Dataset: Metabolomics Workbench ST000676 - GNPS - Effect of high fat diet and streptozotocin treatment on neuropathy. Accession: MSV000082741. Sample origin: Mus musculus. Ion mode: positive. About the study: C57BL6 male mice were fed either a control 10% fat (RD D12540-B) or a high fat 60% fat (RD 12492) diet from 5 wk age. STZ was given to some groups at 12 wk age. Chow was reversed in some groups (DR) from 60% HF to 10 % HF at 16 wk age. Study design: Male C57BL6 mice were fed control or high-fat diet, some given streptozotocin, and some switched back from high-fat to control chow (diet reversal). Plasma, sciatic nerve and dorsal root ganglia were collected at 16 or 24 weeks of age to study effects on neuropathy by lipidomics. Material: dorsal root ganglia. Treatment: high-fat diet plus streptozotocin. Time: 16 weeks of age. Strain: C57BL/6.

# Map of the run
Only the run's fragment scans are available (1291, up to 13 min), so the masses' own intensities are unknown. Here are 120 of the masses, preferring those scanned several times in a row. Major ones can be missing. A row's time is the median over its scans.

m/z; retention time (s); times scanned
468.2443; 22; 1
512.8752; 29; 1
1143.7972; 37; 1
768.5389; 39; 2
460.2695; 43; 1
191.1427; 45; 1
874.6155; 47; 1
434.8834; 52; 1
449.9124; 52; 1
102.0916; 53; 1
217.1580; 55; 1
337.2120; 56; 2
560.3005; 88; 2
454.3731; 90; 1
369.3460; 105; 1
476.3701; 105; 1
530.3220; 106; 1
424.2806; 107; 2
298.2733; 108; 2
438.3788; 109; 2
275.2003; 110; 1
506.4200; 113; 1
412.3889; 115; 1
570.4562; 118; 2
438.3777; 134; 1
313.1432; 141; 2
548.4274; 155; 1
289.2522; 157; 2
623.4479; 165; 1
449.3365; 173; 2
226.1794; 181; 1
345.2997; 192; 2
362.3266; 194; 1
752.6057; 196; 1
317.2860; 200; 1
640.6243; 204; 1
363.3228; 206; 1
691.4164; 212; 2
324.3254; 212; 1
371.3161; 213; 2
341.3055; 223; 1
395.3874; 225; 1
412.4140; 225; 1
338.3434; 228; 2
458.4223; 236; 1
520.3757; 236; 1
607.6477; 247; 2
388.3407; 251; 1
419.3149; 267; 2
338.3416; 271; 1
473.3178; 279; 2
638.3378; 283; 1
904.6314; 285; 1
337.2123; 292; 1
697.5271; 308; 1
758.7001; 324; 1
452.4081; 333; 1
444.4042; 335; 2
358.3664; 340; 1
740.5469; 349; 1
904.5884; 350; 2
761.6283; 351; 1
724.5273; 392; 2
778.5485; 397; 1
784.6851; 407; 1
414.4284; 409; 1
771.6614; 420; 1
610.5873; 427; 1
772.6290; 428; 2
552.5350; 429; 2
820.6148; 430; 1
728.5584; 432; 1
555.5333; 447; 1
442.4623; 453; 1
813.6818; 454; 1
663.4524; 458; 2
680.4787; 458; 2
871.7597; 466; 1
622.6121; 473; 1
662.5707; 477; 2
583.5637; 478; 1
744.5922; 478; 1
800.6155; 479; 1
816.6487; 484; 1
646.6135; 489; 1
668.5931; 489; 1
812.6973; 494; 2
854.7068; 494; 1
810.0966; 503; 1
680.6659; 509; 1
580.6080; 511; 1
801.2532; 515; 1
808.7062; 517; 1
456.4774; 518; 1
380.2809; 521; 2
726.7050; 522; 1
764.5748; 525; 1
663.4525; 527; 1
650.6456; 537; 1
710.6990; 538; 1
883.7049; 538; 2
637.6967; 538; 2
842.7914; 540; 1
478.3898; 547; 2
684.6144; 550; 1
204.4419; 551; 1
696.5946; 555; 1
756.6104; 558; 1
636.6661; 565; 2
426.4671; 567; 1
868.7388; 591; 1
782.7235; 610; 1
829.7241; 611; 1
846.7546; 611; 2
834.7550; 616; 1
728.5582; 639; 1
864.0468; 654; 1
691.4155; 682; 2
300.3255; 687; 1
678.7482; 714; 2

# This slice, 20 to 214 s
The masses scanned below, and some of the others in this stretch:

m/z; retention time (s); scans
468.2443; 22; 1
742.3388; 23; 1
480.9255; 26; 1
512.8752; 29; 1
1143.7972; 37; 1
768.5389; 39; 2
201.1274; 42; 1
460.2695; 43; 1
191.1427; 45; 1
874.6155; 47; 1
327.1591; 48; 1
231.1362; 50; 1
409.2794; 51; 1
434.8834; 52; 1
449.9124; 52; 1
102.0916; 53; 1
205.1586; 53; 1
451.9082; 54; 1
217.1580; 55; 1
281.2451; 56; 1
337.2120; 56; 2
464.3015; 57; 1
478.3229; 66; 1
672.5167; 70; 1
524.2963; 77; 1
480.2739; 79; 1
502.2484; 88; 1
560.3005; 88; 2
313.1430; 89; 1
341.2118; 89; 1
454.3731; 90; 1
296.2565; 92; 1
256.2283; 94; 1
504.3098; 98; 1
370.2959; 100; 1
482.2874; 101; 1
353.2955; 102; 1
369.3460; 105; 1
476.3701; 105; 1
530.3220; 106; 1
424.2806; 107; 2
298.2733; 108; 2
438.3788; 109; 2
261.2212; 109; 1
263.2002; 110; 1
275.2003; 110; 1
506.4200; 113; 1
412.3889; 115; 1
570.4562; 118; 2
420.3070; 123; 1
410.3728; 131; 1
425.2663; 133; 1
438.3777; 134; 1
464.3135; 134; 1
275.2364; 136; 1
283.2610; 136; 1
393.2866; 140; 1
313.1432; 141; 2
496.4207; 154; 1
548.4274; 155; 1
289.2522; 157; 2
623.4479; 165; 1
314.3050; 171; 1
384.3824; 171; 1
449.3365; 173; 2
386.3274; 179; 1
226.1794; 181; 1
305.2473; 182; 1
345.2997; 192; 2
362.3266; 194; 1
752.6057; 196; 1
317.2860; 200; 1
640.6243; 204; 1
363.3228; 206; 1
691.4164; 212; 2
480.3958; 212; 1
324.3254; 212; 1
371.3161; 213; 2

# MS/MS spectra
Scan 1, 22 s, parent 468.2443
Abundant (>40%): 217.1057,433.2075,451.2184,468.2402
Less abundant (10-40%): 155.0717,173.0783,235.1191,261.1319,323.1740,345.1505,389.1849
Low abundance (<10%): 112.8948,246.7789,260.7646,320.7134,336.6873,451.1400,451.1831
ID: Ion formula C20H38NO11+; adduct and structure open.
Assigned peaks:
- 468.2402 precursor
- 451.2184 C20H35O11+ loss of NH3
- 433.2075 C20H33O10+ loss of H2O + NH3
- 323.1740 C17H25NO5+•
- 261.1319 C12H21O6+
- 235.1191 C13H17NO3+•
- 217.1057 C10H17O5+
- 155.0717 C11H9N+•

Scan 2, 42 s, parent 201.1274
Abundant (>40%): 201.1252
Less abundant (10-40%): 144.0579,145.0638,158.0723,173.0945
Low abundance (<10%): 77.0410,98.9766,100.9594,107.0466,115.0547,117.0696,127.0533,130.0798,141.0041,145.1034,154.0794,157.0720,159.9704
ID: Precursor loses C4H8 to 145.0638. By mass alone: 127.0533 C10H7+, 117.0696 C9H9+, 115.0547 C9H7+.

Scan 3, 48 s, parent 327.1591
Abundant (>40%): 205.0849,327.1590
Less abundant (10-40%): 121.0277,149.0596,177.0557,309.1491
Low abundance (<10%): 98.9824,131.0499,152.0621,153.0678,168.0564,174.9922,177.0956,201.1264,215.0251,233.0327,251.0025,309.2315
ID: C20H23O4+; most likely C20H22O4 as [M+H]+. No structure assigned.
Assigned peaks:
- 327.1590 precursor
- 309.1491 C20H21O3+ loss of H2O
- 205.0849 C12H13O3+
- 201.1264 C14H17O+
- 149.0596 C9H9O2+
- 121.0277 C7H5O2+
Chance of each structure for C20H22O4 [M+H]+:
- CCOc1ccc(C(=O)CCC(=O)c2ccc(OCC)cc2)cc1 (in silico) (0.22)
- something else (0.78)

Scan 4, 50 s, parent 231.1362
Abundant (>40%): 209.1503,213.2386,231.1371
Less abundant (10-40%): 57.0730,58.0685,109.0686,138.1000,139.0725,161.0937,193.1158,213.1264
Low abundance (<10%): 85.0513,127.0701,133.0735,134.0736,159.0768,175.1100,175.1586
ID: Tentative composition C15H19O2+. This spectrum alone may not be enough to confirm it.

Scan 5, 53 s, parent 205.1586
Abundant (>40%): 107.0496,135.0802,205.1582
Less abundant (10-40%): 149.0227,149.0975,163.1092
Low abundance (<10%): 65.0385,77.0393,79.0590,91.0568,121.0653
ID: Ion formula C14H21O+; adduct and structure open.
Assigned peaks:
- 205.1582 precursor
- 135.0802 C9H11O+ loss of C5H10
- 121.0653 C8H9O+ loss of C6H12
- 107.0496 C7H7O+ loss of C7H14
- 77.0393 C6H5+

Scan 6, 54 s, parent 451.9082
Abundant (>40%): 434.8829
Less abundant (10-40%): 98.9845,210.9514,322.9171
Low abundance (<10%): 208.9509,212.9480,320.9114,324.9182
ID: Reads as inorganic or metal-containing ion.

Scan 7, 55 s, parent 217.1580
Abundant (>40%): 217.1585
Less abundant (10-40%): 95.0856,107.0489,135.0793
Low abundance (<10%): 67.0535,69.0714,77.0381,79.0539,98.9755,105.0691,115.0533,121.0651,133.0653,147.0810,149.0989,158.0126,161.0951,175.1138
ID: Ion formula C15H21O+; adduct and structure open.
Assigned peaks:
- 217.1585 precursor
- 161.0951 C11H13O+ loss of C4H8
- 147.0810 C10H11O+ loss of C5H10
- 135.0793 C9H11O+ loss of C6H10
- 133.0653 C9H9O+ loss of C6H12
- 121.0651 C8H9O+ loss of C7H12
- 115.0533 C9H7+
- 107.0489 C7H7O+
- 105.0691 C8H9+
- 95.0856 C7H11+
- 79.0539 C6H7+
- 77.0381 C6H5+
- 67.0535 C5H7+

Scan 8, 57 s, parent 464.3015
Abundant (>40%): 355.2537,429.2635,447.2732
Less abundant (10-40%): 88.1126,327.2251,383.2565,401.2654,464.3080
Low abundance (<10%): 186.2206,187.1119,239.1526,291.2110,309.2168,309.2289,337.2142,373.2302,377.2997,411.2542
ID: C26H42NO6+; most likely C26H38O6 as [M+NH4]+. No structure assigned.
Assigned peaks:
- 447.2732 C26H39O6+ loss of NH3
- 429.2635 C26H37O5+ loss of H2O + NH3
- 411.2542 C26H35O4+ loss of 2 H2O + NH3
- 401.2654 C25H37O4+ loss of CH5NO2
- 383.2565 C25H35O3+
- 337.2142 C23H29O2+
- 186.2206 C12H28N+
Chance of each structure for C26H38O6 [M+NH4]+:
- CC(CCC(=O)O)C1CCC2C3C(=O)CC4CC5(CCC4(C)C3CC(=O)C12C)OCCO5 (0.10)
- CC(CCC(=O)OCCO)C1CCC2C3CC(=O)C4CC(=O)CCC4(C)C3CC(=O)C12C (in silico) (0.04)
- something else (0.86)

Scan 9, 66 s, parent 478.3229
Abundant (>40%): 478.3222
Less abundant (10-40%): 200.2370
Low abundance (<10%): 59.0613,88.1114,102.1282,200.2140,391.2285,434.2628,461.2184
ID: By mass alone: 102.1282 C6H16N+, 88.1114 C5H14N+.

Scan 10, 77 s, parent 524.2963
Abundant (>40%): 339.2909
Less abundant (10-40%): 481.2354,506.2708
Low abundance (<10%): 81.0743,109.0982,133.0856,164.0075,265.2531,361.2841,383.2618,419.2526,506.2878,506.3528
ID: Ion formula C24H47NO9P+; adduct and structure open.
Assigned peaks:
- 506.2878 C24H45NO8P+ loss of H2O
- 419.2526 C21H40O6P+
- 339.2909 C21H39O3+

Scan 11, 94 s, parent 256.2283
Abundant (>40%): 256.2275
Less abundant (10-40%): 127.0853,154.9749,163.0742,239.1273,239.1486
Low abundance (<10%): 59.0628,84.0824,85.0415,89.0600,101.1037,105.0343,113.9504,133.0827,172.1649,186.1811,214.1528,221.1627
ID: Tentative composition C15H30NO2+. This scan alone may not settle the call.

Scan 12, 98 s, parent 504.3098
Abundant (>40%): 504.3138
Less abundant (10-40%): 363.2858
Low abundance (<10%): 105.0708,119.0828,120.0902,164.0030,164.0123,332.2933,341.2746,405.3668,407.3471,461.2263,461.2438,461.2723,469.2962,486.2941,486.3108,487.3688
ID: lysophosphatidylethanolamine; LPE 20:3; C25H46NO7P; [M+H]+. The chain is known only by its carbons and double bonds.
Assigned peaks:
- 486.2941 C25H45NO6P+ loss of H2O
- 332.2933 C22H38NO+

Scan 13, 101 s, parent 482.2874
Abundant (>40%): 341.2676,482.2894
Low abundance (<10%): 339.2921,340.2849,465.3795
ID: Ion formula C22H45NO8P+; adduct and structure open.
Assigned peaks:
- 482.2894 precursor
- 341.2676 C20H37O4+

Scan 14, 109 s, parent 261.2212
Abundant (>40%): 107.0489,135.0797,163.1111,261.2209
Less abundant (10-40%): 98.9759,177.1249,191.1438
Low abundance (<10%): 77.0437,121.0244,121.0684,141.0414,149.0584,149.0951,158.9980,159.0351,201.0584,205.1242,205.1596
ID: Ion formula C18H29O+; adduct and structure open.
Assigned peaks:
- 261.2209 precursor
- 205.1596 C14H21O+ loss of C4H8
- 191.1438 C13H19O+ loss of C5H10
- 163.1111 C11H15O+ loss of C7H14
- 135.0797 C9H11O+
- 107.0489 C7H7O+

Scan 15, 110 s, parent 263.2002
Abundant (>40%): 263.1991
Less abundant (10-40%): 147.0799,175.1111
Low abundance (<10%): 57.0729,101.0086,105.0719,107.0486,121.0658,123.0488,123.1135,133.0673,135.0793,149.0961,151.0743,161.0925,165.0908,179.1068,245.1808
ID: C17H27O2+; most likely C17H26O2 as [M+H]+. No structure assigned.
Assigned peaks:
- 263.1991 precursor
- 179.1068 C11H15O2+ loss of C6H12
- 175.1111 C12H15O+ loss of C5H12O
- 165.0908 C10H13O2+ loss of C7H14
- 151.0743 C9H11O2+
- 149.0961 C10H13O+
- 147.0799 C10H11O+
- 135.0793 C9H11O+
- 107.0486 C7H7O+

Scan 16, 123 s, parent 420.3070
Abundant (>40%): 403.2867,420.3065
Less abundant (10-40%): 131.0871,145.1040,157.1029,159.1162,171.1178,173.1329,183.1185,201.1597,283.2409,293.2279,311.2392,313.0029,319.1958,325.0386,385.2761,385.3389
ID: By mass alone: 173.1329 C13H17+, 159.1162 C12H15+.

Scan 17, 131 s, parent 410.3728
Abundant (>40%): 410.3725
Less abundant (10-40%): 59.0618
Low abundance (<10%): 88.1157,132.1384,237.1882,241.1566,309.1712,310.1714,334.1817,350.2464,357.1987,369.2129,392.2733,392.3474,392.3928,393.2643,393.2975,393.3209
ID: By mass alone: 132.1384 C7H18NO+.

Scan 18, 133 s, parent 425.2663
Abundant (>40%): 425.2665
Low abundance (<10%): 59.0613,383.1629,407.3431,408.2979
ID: Tentative composition C25H38NaO4+. Another ion of the same compound would help confirm this.

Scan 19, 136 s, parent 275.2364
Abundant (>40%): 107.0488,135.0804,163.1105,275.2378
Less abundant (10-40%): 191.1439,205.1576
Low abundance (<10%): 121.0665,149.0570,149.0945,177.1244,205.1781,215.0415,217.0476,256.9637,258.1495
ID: Precursor ion composition C19H31O+; no structure assigned.
Assigned peaks:
- 275.2378 precursor
- 205.1576 C14H21O+ loss of C5H10
- 191.1439 C13H19O+ loss of C6H12
- 163.1105 C11H15O+
- 135.0804 C9H11O+
- 107.0488 C7H7O+

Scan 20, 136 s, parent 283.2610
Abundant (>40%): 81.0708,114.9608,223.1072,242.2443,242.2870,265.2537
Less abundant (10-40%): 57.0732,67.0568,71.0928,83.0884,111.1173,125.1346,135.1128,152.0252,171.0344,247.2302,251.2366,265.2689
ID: Ion formula C18H35O2+; adduct and structure open. This scan alone may not settle the call.

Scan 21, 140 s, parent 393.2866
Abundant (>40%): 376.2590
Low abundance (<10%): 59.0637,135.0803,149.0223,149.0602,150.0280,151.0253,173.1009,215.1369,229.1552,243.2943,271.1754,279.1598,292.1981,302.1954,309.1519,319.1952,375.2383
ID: Precursor loses NH3 to 376.2590. Tentative formulas, best first: C21H37N4O3+, score 0.86. Top candidate: [M+H]+ of C21H36N4O3. If C21H37N4O3+: assigned product ions: 376.2590 C21H34N3O3+, 149.0223 C8H5O3+.

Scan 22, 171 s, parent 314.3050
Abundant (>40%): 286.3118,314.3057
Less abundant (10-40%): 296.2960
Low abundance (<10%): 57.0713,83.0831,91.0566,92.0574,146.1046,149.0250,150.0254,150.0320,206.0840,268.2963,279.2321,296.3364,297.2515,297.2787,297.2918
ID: Ion formula C19H40NO2+; adduct and structure open. This scan alone may not settle the call.

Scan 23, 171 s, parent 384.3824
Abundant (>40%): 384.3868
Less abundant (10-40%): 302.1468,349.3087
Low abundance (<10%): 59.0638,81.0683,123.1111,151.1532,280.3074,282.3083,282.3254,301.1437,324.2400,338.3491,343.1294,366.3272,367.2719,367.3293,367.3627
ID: Tentative composition C24H50NO2+. This scan alone may not settle the call.

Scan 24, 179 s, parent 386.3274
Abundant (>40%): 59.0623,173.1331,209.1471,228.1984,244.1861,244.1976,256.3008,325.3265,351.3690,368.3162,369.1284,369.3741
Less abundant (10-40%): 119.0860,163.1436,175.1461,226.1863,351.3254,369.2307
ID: Tentative composition C22H44NO4+.

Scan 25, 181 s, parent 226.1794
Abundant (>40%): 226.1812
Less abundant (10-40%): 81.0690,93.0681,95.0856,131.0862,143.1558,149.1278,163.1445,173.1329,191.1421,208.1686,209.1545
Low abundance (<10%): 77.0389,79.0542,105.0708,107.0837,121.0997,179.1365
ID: Ion formula C13H24NO2+; adduct and structure open.
Assigned peaks:
- 226.1812 precursor
- 209.1545 C13H21O2+ loss of NH3
- 208.1686 C13H22NO+ loss of H2O
- 191.1421 C13H19O+ loss of H2O + NH3
- 173.1329 C13H17+ loss of 2 H2O + NH3
- 131.0862 C10H11+
- 95.0856 C7H11+
- 81.0690 C6H9+
- 79.0542 C6H7+
- 77.0389 C6H5+

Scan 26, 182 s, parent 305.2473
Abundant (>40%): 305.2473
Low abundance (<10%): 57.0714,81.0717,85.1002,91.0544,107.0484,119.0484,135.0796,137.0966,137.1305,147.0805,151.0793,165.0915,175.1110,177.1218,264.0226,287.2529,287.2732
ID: Ion formula C20H33O2+; adduct and structure open.
Assigned peaks:
- 305.2473 precursor
- 175.1110 C12H15O+
- 165.0915 C10H13O2+
- 147.0805 C10H11O+
- 137.0966 C9H13O+
- 135.0796 C9H11O+
- 119.0484 C8H7O+
- 107.0484 C7H7O+
- 91.0544 C7H7+
- 85.1002 C6H13+

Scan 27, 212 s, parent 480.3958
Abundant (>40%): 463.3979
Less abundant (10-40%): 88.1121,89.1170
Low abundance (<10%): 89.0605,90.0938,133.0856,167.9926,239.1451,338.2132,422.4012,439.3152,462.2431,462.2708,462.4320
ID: By mass alone: 89.0605 C4H9O2+, 88.1121 C5H14N+.

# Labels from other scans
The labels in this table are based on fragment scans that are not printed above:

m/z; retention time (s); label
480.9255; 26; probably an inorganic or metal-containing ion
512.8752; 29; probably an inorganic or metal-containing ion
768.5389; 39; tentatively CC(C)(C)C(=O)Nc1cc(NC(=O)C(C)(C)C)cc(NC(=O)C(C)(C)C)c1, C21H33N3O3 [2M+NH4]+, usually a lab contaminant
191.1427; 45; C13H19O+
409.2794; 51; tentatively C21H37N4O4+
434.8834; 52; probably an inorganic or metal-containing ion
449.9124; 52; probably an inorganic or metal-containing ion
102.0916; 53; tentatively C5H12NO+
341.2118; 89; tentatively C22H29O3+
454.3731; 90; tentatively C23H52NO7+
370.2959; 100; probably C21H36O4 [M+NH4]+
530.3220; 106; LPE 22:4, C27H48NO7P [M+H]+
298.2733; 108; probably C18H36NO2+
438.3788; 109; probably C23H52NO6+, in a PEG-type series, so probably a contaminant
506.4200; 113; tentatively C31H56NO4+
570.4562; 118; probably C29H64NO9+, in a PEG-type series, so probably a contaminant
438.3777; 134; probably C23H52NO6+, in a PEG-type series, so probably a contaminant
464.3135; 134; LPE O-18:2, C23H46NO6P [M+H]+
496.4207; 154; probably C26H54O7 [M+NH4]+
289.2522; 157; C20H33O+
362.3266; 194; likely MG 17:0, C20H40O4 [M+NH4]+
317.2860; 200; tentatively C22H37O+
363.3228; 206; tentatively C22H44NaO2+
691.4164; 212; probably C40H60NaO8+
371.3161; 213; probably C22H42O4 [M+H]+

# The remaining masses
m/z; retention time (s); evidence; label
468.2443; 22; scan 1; C20H38NO11+
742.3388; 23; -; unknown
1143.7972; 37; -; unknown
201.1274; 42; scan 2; unknown
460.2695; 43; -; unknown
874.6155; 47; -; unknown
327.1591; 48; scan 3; probably C20H22O4 [M+H]+
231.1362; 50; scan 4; tentatively C15H19O2+
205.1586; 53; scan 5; C14H21O+
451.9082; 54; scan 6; probably an inorganic or metal-containing ion
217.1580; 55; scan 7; C15H21O+
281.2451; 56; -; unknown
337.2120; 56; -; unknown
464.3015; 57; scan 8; probably C26H38O6 [M+NH4]+
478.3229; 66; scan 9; unknown
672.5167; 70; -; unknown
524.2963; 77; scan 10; C24H47NO9P+
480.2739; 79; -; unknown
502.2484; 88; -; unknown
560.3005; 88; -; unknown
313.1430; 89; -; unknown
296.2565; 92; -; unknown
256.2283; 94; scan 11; tentatively C15H30NO2+
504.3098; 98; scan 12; LPE 20:3, C25H46NO7P [M+H]+
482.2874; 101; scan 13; C22H45NO8P+
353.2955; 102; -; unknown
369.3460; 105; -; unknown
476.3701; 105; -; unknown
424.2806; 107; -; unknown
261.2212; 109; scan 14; C18H29O+
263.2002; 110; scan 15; probably C17H26O2 [M+H]+
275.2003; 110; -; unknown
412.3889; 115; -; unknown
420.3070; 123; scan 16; unknown
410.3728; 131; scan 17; unknown
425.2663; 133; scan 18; tentatively C25H38NaO4+
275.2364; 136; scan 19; C19H31O+
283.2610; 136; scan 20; probably C18H35O2+
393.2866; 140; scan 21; unknown
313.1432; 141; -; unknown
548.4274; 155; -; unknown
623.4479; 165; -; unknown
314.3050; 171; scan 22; probably C19H40NO2+
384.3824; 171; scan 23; tentatively C24H50NO2+
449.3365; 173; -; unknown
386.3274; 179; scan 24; tentatively C22H44NO4+
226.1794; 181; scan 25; C13H24NO2+
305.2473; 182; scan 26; C20H33O2+
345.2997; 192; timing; probably [M+H]+ of the molecule that gives 362.3266 (likely MG 17:0)
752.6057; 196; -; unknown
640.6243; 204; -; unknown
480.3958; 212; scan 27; unknown
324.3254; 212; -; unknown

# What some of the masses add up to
- At 194 s, 2 masses probably come from one molecule, likely MG 17:0 (C20H40O4): 362.3266 [M+NH4]+ and 345.2997 [M+H]+.